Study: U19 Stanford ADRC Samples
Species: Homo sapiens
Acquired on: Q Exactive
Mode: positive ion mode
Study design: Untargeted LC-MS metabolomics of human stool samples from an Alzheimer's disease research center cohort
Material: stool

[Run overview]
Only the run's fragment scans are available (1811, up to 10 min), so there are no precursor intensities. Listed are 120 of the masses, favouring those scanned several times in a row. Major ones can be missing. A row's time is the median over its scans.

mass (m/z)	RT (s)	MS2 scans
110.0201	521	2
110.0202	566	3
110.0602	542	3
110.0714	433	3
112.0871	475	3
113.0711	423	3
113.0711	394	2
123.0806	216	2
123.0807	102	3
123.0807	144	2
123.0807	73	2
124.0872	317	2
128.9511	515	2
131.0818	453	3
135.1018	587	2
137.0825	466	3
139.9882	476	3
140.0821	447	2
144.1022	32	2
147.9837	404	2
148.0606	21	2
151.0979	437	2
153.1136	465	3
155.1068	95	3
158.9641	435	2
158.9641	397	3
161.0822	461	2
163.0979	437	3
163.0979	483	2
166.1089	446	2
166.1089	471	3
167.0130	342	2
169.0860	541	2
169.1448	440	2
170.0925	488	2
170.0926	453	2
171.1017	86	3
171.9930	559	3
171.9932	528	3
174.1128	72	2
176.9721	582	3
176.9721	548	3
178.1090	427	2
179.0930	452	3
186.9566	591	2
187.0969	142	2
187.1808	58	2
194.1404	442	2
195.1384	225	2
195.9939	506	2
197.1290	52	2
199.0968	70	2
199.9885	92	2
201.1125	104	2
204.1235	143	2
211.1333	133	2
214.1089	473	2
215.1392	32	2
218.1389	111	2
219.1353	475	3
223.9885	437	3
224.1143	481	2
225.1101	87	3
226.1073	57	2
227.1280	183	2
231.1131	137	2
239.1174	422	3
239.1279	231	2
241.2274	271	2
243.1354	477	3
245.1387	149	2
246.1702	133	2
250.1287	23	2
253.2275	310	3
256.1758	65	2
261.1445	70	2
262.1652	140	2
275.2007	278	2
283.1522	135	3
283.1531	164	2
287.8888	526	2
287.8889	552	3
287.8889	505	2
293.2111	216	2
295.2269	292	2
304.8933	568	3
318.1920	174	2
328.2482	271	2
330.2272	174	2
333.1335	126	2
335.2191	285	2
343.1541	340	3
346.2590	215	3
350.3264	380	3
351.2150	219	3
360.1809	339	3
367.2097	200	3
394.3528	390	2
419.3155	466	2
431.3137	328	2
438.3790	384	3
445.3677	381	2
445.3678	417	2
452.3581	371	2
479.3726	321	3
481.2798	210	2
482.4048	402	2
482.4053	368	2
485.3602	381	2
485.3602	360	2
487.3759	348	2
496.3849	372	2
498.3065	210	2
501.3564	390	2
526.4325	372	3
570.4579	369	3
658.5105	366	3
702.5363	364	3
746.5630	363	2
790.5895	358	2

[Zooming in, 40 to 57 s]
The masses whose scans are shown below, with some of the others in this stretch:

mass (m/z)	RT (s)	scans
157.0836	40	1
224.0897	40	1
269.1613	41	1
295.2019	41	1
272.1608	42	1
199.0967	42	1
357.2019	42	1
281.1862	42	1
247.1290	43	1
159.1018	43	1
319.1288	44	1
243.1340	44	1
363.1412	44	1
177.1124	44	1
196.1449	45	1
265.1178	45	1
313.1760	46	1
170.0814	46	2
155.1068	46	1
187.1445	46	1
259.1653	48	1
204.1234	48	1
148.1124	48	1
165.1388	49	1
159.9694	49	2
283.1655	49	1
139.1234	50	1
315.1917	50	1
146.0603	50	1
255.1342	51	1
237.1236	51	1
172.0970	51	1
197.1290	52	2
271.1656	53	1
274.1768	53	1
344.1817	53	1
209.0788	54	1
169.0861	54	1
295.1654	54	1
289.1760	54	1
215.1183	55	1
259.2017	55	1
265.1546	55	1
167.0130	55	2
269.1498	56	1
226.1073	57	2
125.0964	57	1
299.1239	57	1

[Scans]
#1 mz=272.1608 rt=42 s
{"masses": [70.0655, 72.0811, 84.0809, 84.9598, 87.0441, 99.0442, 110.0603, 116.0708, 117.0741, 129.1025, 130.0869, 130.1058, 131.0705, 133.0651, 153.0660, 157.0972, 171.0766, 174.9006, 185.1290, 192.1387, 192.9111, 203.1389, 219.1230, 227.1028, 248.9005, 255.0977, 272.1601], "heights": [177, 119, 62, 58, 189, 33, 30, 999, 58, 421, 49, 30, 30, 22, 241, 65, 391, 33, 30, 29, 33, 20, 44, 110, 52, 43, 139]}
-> Ion C12H22N3O4+, likely [M+H]+ of C12H21N3O4; structure open. Likely class: Carboxylic acids and derivatives.
Candidates for C12H21N3O4 [M+H]+, with the chance of each:
Gly-Val-Pro, CC(C)C(NC(=O)CN)C(=O)N1CCCC1C(=O)O (0.13)
CCC(C)C(NC(N)=O)C(=O)N1CCCC1C(=O)O (in silico) (0.04)
not listed (0.83)
Peak formulas, by exact mass:
70.0655 C4H8N+
72.0811 C4H10N+
84.0809 C5H10N+
87.0441 C4H7O2+
116.0708 C5H10NO2+
129.1025 C6H13N2O+
130.0869 C6H12NO2+
153.0660 C7H9N2O2+
157.0972 C7H13N2O2+
171.0766 C7H11N2O3+
227.1028 C10H15N2O4+
272.1601 C12H22N3O4+ precursor

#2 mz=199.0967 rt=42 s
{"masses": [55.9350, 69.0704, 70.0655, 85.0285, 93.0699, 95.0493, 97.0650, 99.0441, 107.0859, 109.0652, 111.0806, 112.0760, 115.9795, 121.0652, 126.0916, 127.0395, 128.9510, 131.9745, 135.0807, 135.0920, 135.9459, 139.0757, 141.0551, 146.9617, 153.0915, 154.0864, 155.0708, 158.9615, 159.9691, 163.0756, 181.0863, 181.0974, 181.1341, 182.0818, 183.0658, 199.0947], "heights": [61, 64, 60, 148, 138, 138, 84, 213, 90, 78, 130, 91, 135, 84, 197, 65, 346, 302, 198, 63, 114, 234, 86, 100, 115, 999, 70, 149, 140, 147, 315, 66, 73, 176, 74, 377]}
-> Ion formula C10H15O4+; adduct and structure open. Some main peaks are unassigned, so the spectrum may be mixed.

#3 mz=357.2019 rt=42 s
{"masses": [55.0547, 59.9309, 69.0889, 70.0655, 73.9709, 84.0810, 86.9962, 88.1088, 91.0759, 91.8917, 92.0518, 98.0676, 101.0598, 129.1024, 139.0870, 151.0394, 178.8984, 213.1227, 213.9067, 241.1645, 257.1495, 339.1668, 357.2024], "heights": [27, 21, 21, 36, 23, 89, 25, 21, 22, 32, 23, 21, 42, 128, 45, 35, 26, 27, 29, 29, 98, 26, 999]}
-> By mass alone: 139.0870 C7H11N2O+, 129.1024 C6H13N2O+, 101.0598 C5H9O2+, 91.0759 C4H11O2+, 84.0810 C5H10N+, 70.0655 C4H8N+, 55.0547 C4H7+. Possible markers: 84.0810 (lysine or pipecolate immonium), 70.0655 (proline immonium). Ranked ion formulas (unconfirmed): C17H29N2O6+ 0.25. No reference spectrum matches.

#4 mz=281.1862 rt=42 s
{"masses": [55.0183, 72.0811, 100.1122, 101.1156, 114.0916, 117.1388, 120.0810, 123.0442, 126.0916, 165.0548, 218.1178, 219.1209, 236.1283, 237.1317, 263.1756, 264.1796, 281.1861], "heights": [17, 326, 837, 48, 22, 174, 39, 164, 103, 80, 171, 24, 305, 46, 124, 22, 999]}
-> Ion C15H25N2O3+, likely [M+H]+ of C15H24N2O3; structure open. Likely class: Phenols.
Peak formulas, by exact mass:
72.0811 C4H10N+
100.1122 C6H14N+
117.1388 C6H17N2+
120.0810 C8H10N+
123.0442 C7H7O2+
126.0916 C7H12NO+
165.0548 C9H9O3+
218.1178 C13H16NO2+
236.1283 C13H18NO3+
263.1756 C15H23N2O2+
281.1861 C15H25N2O3+ precursor

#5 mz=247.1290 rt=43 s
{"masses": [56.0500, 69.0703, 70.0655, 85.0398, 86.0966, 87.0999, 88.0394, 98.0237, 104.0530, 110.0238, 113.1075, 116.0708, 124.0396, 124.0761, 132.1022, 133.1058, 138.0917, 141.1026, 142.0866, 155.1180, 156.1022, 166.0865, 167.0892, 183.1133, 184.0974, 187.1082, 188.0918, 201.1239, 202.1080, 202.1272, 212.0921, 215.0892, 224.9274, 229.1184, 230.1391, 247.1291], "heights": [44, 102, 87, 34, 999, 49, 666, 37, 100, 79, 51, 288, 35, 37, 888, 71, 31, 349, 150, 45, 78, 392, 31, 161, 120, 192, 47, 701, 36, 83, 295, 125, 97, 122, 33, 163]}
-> Ion C10H19N2O5+, likely [M+H]+ of C10H18N2O5; structure open. Likely class: Carboxylic acids and derivatives.
Peak formulas, by exact mass:
56.0500 C3H6N+
69.0703 C5H9+
70.0655 C4H8N+
86.0966 C5H12N+
88.0394 C3H6NO2+
110.0238 C5H4NO2+
113.1075 C6H13N2+
116.0708 C5H10NO2+
132.1022 C6H14NO2+
141.1026 C7H13N2O+
142.0866 C7H12NO2+
155.1180 C8H15N2O+
156.1022 C8H14NO2+
166.0865 C9H12NO2+
183.1133 C9H15N2O2+
184.0974 C9H14NO3+
187.1082 C8H15N2O3+
188.0918 C8H14NO4+
201.1239 C9H17N2O3+
212.0921 C10H14NO4+
229.1184 C10H17N2O4+
247.1291 C10H19N2O5+ precursor

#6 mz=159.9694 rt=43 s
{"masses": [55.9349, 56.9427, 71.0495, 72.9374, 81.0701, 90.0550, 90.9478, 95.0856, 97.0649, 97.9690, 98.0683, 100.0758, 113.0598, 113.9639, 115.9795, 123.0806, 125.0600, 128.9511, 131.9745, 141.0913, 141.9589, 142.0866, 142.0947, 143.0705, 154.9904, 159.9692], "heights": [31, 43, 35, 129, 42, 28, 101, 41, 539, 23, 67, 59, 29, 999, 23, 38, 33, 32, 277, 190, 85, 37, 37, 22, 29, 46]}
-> Reads as inorganic or metal-containing ion.

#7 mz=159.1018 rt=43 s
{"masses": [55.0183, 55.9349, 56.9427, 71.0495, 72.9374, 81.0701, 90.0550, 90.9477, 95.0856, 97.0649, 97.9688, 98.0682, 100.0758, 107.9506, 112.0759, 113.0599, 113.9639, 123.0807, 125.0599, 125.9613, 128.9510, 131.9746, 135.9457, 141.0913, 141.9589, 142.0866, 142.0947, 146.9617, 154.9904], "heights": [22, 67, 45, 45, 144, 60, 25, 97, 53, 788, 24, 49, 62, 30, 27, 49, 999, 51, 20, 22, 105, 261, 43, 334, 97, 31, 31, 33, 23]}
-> Ion C8H15O3+, likely [M+H]+ of C8H14O3; structure open. Some main peaks are unassigned, so the spectrum may be mixed.

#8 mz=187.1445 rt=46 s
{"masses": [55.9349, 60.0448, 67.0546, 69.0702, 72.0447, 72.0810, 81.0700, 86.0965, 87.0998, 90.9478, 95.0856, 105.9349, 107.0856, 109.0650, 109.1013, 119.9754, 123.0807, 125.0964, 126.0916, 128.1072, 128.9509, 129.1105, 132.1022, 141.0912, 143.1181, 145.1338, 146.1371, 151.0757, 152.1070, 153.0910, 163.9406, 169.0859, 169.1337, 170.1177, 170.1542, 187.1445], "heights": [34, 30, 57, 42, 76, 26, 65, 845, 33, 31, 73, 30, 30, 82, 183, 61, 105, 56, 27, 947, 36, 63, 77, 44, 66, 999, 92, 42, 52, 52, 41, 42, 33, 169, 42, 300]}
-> Ion formula C9H19N2O2+; adduct and structure open. Likely class: Carboxylic acids and derivatives.
Peak formulas, by exact mass:
67.0546 C5H7+
69.0702 C5H9+
72.0447 C3H6NO+
81.0700 C6H9+
86.0965 C5H12N+
95.0856 C7H11+
109.0650 C7H9O+
109.1013 C8H13+
123.0807 C8H11O+
125.0964 C8H13O+
128.1072 C7H14NO+
132.1022 C6H14NO2+
141.0912 C8H13O2+
143.1181 C7H15N2O+
145.1338 C7H17N2O+
152.1070 C9H14NO+
170.1177 C9H16NO2+
187.1445 C9H19N2O2+ precursor

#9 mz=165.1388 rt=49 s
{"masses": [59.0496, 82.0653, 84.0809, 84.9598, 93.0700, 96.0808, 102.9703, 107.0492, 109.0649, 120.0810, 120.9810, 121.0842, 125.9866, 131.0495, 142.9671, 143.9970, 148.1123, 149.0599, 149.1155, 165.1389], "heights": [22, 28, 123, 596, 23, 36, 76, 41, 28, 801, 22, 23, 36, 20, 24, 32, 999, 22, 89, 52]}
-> Ion formula C10H17N2+; adduct and structure open.
Candidates for C10H16N2 [M+H]+, with the chance of each:
2-(1-methylpyrrol-2-yl)piperidine, Cn1cccc1C1CCCCN1 (0.14)
not listed (0.86)
Peak formulas, by exact mass:
84.0809 C5H10N+
120.0810 C8H10N+
148.1123 C10H14N+
165.1389 C10H17N2+ precursor

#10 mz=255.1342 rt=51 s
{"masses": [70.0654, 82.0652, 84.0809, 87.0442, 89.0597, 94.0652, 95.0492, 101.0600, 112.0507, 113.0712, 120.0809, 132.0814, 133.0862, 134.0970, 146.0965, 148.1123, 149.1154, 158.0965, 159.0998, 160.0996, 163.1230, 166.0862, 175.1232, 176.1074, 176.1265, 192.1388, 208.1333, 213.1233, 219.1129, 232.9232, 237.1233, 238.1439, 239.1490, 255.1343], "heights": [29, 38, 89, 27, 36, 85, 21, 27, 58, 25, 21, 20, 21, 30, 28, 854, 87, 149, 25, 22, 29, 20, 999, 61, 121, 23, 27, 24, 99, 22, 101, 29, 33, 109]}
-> Tentatively pyrraline, NC(CCCCn1c(C=O)ccc1CO)C(=O)O (C12H18N2O4, [M+H]+). Likely class: Carboxylic acids and derivatives.
Candidates for C12H18N2O4 [M+H]+, with the chance of each:
pyrraline, NC(CCCCn1c(C=O)ccc1CO)C(=O)O (0.68)
NC(CCCCc1cc(CO)[nH]c1C=O)C(=O)O (0.04)
not listed (0.28)
Peak formulas, by exact mass:
84.0809 C5H10N+
94.0652 C6H8N+
148.1123 C10H14N+
158.0965 C11H12N+
175.1232 C11H15N2+
176.1074 C11H14NO+
219.1129 C12H15N2O2+
237.1233 C12H17N2O3+
255.1343 C12H19N2O4+ precursor

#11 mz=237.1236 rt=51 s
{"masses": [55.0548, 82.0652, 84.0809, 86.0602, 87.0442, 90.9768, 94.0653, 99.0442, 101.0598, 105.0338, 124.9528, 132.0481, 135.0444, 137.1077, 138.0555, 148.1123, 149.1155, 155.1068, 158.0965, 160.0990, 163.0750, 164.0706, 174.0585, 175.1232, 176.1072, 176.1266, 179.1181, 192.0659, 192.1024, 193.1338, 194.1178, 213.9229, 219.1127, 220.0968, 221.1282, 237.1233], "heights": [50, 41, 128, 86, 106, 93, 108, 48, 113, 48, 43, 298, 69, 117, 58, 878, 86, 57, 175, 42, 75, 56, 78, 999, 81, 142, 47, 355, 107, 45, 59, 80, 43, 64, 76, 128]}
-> Elutes with scan 10, and the two masses fit one molecule, C12H18N2O4, as [M+H]+ there and [M+H-H2O]+ here. So this ion is probably C12H17N2O3+.
Candidates for C12H18N2O4 [M+H-H2O]+, with the chance of each:
pyrraline, NC(CCCCn1c(C=O)ccc1CO)C(=O)O (0.15)
not listed (0.85)
Peak formulas, by exact mass:
55.0548 C4H7+
82.0652 C5H8N+
84.0809 C5H10N+
86.0602 C4H8NO+
87.0442 C4H7O2+
94.0653 C6H8N+
99.0442 C5H7O2+
101.0598 C5H9O2+
105.0338 C7H5O+
135.0444 C8H7O2+
137.1077 C8H13N2+
138.0555 C7H8NO2+
148.1123 C10H14N+
155.1068 C9H15O2+
158.0965 C11H12N+
163.0750 C10H11O2+
164.0706 C9H10NO2+
175.1232 C11H15N2+
176.1072 C11H14NO+
179.1181 C10H15N2O+
192.0659 C10H10NO3+
192.1024 C11H14NO2+
193.1338 C11H17N2O+
194.1178 C11H16NO2+
219.1127 C12H15N2O2+
220.0968 C12H14NO3+
237.1233 C12H17N2O3+ precursor

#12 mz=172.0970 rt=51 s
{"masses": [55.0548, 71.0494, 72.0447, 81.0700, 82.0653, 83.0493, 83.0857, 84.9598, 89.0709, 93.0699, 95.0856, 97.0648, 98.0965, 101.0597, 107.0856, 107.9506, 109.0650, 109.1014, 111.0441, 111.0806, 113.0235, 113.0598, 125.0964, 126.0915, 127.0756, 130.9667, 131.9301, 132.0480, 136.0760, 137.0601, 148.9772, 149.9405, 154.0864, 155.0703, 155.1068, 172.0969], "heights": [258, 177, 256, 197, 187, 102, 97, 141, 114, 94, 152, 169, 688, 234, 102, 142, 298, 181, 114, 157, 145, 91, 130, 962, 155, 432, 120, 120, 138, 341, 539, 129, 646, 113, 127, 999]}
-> Ion formula C8H14NO3+; adduct and structure open.
Peak formulas, by exact mass:
55.0548 C4H7+
71.0494 C4H7O+
72.0447 C3H6NO+
81.0700 C6H9+
82.0653 C5H8N+
83.0493 C5H7O+
83.0857 C6H11+
93.0699 C7H9+
95.0856 C7H11+
97.0648 C6H9O+
98.0965 C6H12N+
101.0597 C5H9O2+
109.0650 C7H9O+
111.0441 C6H7O2+
111.0806 C7H11O+
113.0235 C5H5O3+
113.0598 C6H9O2+
126.0915 C7H12NO+
127.0756 C7H11O2+
136.0760 C8H10NO+
137.0601 C8H9O2+
154.0864 C8H12NO2+
155.0703 C8H11O3+
172.0969 C8H14NO3+ precursor

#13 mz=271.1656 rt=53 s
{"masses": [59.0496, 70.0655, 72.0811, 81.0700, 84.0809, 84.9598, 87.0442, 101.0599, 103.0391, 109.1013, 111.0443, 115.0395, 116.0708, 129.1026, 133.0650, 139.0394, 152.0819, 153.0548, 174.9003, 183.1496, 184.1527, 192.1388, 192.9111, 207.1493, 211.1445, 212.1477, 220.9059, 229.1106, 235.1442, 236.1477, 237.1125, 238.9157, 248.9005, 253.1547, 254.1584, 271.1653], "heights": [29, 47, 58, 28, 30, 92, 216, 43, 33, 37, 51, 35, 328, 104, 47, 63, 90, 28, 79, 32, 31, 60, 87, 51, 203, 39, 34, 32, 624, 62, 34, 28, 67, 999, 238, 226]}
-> Ion C13H23N2O4+, likely [M+H]+ of C13H22N2O4; structure open.
Peak formulas, by exact mass:
70.0655 C4H8N+
72.0811 C4H10N+
87.0442 C4H7O2+
101.0599 C5H9O2+
111.0443 C6H7O2+
116.0708 C5H10NO2+
129.1026 C6H13N2O+
133.0650 C9H9O+
139.0394 C7H7O3+
192.1388 C12H18NO+
207.1493 C12H19N2O+
211.1445 C11H19N2O2+
235.1442 C13H19N2O2+
253.1547 C13H21N2O3+
271.1653 C13H23N2O4+ precursor

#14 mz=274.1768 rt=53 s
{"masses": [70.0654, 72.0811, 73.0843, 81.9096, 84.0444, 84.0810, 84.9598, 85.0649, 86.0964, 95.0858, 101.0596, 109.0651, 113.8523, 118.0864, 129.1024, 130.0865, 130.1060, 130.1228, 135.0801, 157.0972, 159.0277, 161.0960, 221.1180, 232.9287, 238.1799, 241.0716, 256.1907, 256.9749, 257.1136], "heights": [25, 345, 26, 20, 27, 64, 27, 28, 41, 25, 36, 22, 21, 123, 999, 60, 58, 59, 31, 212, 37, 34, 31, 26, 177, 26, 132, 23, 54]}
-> Ion C12H24N3O4+, likely [M+H]+ of C12H23N3O4; structure open.
Candidates for C12H23N3O4 [M+H]+, with the chance of each:
Gly-Val-Val, CC(C)C(NC(=O)C(NC(=O)CN)C(C)C)C(=O)O (0.45)
Val-Gly-Val, CC(C)C(N)C(=O)NCC(=O)NC(C(=O)O)C(C)C (0.05)
not listed (0.50)
Peak formulas, by exact mass:
72.0811 C4H10N+
84.0810 C5H10N+
86.0964 C5H12N+
118.0864 C5H12NO2+
129.1024 C6H13N2O+
130.0865 C6H12NO2+
130.1228 C7H16NO+
157.0972 C7H13N2O2+

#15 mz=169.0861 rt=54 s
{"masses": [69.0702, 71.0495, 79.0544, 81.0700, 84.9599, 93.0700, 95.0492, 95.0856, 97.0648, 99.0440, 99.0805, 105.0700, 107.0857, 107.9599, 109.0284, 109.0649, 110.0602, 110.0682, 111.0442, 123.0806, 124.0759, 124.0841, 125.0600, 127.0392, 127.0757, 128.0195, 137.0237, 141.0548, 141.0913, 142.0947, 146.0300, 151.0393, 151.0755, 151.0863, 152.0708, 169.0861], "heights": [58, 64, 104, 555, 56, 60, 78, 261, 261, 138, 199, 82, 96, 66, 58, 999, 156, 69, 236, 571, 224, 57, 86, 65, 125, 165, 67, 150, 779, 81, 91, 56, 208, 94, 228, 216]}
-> Ion formula C9H13O3+; adduct and structure open.
Peak formulas, by exact mass:
69.0702 C5H9+
71.0495 C4H7O+
79.0544 C6H7+
81.0700 C6H9+
93.0700 C7H9+
95.0492 C6H7O+
95.0856 C7H11+
97.0648 C6H9O+
99.0440 C5H7O2+
99.0805 C6H11O+
105.0700 C8H9+
107.0857 C8H11+
109.0284 C6H5O2+
109.0649 C7H9O+
111.0442 C6H7O2+
123.0806 C8H11O+
125.0600 C7H9O2+
127.0392 C6H7O3+
127.0757 C7H11O2+
141.0548 C7H9O3+
141.0913 C8H13O2+
151.0755 C9H11O2+
169.0861 C9H13O3+ precursor

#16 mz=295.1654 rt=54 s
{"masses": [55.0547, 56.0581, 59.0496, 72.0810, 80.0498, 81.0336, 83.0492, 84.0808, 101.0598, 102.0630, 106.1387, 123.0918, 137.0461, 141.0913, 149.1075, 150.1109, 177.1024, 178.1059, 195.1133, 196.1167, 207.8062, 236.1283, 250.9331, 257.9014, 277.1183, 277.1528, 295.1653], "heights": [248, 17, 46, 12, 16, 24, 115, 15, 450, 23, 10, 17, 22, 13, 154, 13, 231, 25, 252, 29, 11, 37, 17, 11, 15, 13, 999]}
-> Ion formula C15H23N2O4+; adduct and structure open.
Peak formulas, by exact mass:
55.0547 C4H7+
59.0496 C3H7O+
81.0336 C5H5O+
83.0492 C5H7O+
101.0598 C5H9O2+
149.1075 C9H13N2+
177.1024 C10H13N2O+
195.1133 C10H15N2O2+
236.1283 C13H18NO3+
295.1653 C15H23N2O4+ precursor

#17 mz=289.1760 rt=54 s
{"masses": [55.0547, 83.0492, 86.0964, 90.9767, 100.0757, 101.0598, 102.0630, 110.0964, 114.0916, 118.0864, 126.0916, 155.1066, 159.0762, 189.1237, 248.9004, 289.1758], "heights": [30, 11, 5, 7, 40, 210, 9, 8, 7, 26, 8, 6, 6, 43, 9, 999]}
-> Ion formula C13H25N2O5+; adduct and structure open.
Peak formulas, by exact mass:
55.0547 C4H7+
83.0492 C5H7O+
100.0757 C5H10NO+
101.0598 C5H9O2+
118.0864 C5H12NO2+
189.1237 C8H17N2O3+
289.1758 C13H25N2O5+ precursor

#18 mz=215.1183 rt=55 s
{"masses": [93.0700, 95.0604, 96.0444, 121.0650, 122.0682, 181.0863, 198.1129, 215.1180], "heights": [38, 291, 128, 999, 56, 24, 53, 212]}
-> Ion C13H15N2O+, likely [M+H]+ of C13H14N2O; structure open.
Peak formulas, by exact mass:
95.0604 C5H7N2+
96.0444 C5H6NO+
121.0650 C8H9O+
215.1180 C13H15N2O+ precursor

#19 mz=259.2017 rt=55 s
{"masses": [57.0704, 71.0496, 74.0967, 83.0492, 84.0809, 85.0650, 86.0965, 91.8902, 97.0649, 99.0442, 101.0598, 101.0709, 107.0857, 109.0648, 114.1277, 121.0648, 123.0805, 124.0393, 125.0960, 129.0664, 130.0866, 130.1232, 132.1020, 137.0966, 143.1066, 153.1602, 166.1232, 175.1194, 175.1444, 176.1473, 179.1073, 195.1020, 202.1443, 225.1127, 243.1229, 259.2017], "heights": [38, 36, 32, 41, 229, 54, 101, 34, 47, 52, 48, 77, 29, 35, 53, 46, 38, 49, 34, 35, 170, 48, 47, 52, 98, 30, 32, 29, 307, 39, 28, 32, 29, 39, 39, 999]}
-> Ion formula probably C13H27N2O3+.
Peak formulas, by exact mass:
57.0704 C4H9+
71.0496 C4H7O+
74.0967 C4H12N+
83.0492 C5H7O+
84.0809 C5H10N+
85.0650 C5H9O+
86.0965 C5H12N+
97.0649 C6H9O+
99.0442 C5H7O2+
101.0598 C5H9O2+
101.0709 C4H9N2O+
107.0857 C8H11+
109.0648 C7H9O+
114.1277 C7H16N+
121.0648 C8H9O+
123.0805 C8H11O+
124.0393 C6H6NO2+
125.0960 C8H13O+
129.0664 C5H9N2O2+
130.0866 C6H12NO2+
130.1232 C7H16NO+
132.1020 C6H14NO2+
137.0966 C9H13O+
143.1066 C8H15O2+
166.1232 C10H16NO+
175.1444 C8H19N2O2+
202.1443 C10H20NO3+
259.2017 C13H27N2O3+ precursor

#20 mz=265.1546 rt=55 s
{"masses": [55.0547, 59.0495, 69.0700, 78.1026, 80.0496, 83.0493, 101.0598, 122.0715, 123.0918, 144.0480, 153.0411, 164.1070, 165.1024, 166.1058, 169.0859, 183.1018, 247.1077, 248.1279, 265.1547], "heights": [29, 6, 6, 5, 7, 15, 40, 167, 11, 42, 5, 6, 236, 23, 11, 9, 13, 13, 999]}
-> Ion formula C14H21N2O3+; adduct and structure open.
Peak formulas, by exact mass:
55.0547 C4H7+
83.0493 C5H7O+
101.0598 C5H9O2+
123.0918 C7H11N2+
165.1024 C9H13N2O+
169.0859 C9H13O3+
248.1279 C14H18NO3+
265.1547 C14H21N2O3+ precursor

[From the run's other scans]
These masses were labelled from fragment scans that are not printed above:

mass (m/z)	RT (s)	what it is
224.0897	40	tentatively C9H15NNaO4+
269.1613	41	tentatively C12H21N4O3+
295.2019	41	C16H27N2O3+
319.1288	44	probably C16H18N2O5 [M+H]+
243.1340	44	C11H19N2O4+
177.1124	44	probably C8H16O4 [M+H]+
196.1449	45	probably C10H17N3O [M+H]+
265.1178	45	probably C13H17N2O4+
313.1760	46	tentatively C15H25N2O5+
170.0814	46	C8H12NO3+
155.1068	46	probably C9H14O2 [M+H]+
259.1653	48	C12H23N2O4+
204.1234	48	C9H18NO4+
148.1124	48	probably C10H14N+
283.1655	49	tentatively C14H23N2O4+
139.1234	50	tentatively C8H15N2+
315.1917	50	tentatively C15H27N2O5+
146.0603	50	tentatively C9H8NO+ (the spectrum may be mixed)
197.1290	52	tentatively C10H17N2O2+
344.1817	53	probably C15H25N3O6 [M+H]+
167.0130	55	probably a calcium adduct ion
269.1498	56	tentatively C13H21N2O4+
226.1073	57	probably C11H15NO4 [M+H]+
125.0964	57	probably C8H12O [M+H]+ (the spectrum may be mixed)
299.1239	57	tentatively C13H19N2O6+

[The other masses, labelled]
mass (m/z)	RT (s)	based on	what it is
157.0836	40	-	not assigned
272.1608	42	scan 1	probably C12H21N3O4 [M+H]+
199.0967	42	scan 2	probably C10H15O4+ (the spectrum may be mixed)
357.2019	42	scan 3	not assigned
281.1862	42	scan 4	probably C15H24N2O3 [M+H]+
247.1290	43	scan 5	probably C10H18N2O5 [M+H]+
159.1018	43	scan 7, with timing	probably [M+H-H2O]+ of the molecule that gives 177.1124 (C8H16O4)
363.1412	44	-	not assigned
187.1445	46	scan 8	C9H19N2O2+
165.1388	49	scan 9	C10H17N2+
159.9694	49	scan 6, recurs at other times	probably an inorganic or metal-containing ion (perhaps background, or a peak's tail)
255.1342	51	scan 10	tentatively pyrraline, C12H18N2O4 [M+H]+
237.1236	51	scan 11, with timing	probably [M+H-H2O]+ of the molecule that gives 255.1342 (tentatively pyrraline)
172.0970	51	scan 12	C8H14NO3+
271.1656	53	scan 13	probably C13H22N2O4 [M+H]+
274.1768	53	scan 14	probably C12H23N3O4 [M+H]+
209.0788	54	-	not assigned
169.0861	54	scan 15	C9H13O3+
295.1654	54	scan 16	C15H23N2O4+
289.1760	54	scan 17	C13H25N2O5+
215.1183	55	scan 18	probably C13H14N2O [M+H]+
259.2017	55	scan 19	tentatively C13H27N2O3+
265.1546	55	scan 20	C14H21N2O3+

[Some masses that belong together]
- At 44 s, 2 masses probably come from one molecule, C8H16O4: 177.1124 [M+H]+ and 159.1018 [M+H-H2O]+.
- At 51 s, 2 masses probably come from one molecule, tentatively pyrraline (C12H18N2O4): 255.1342 [M+H]+ and 237.1236 [M+H-H2O]+.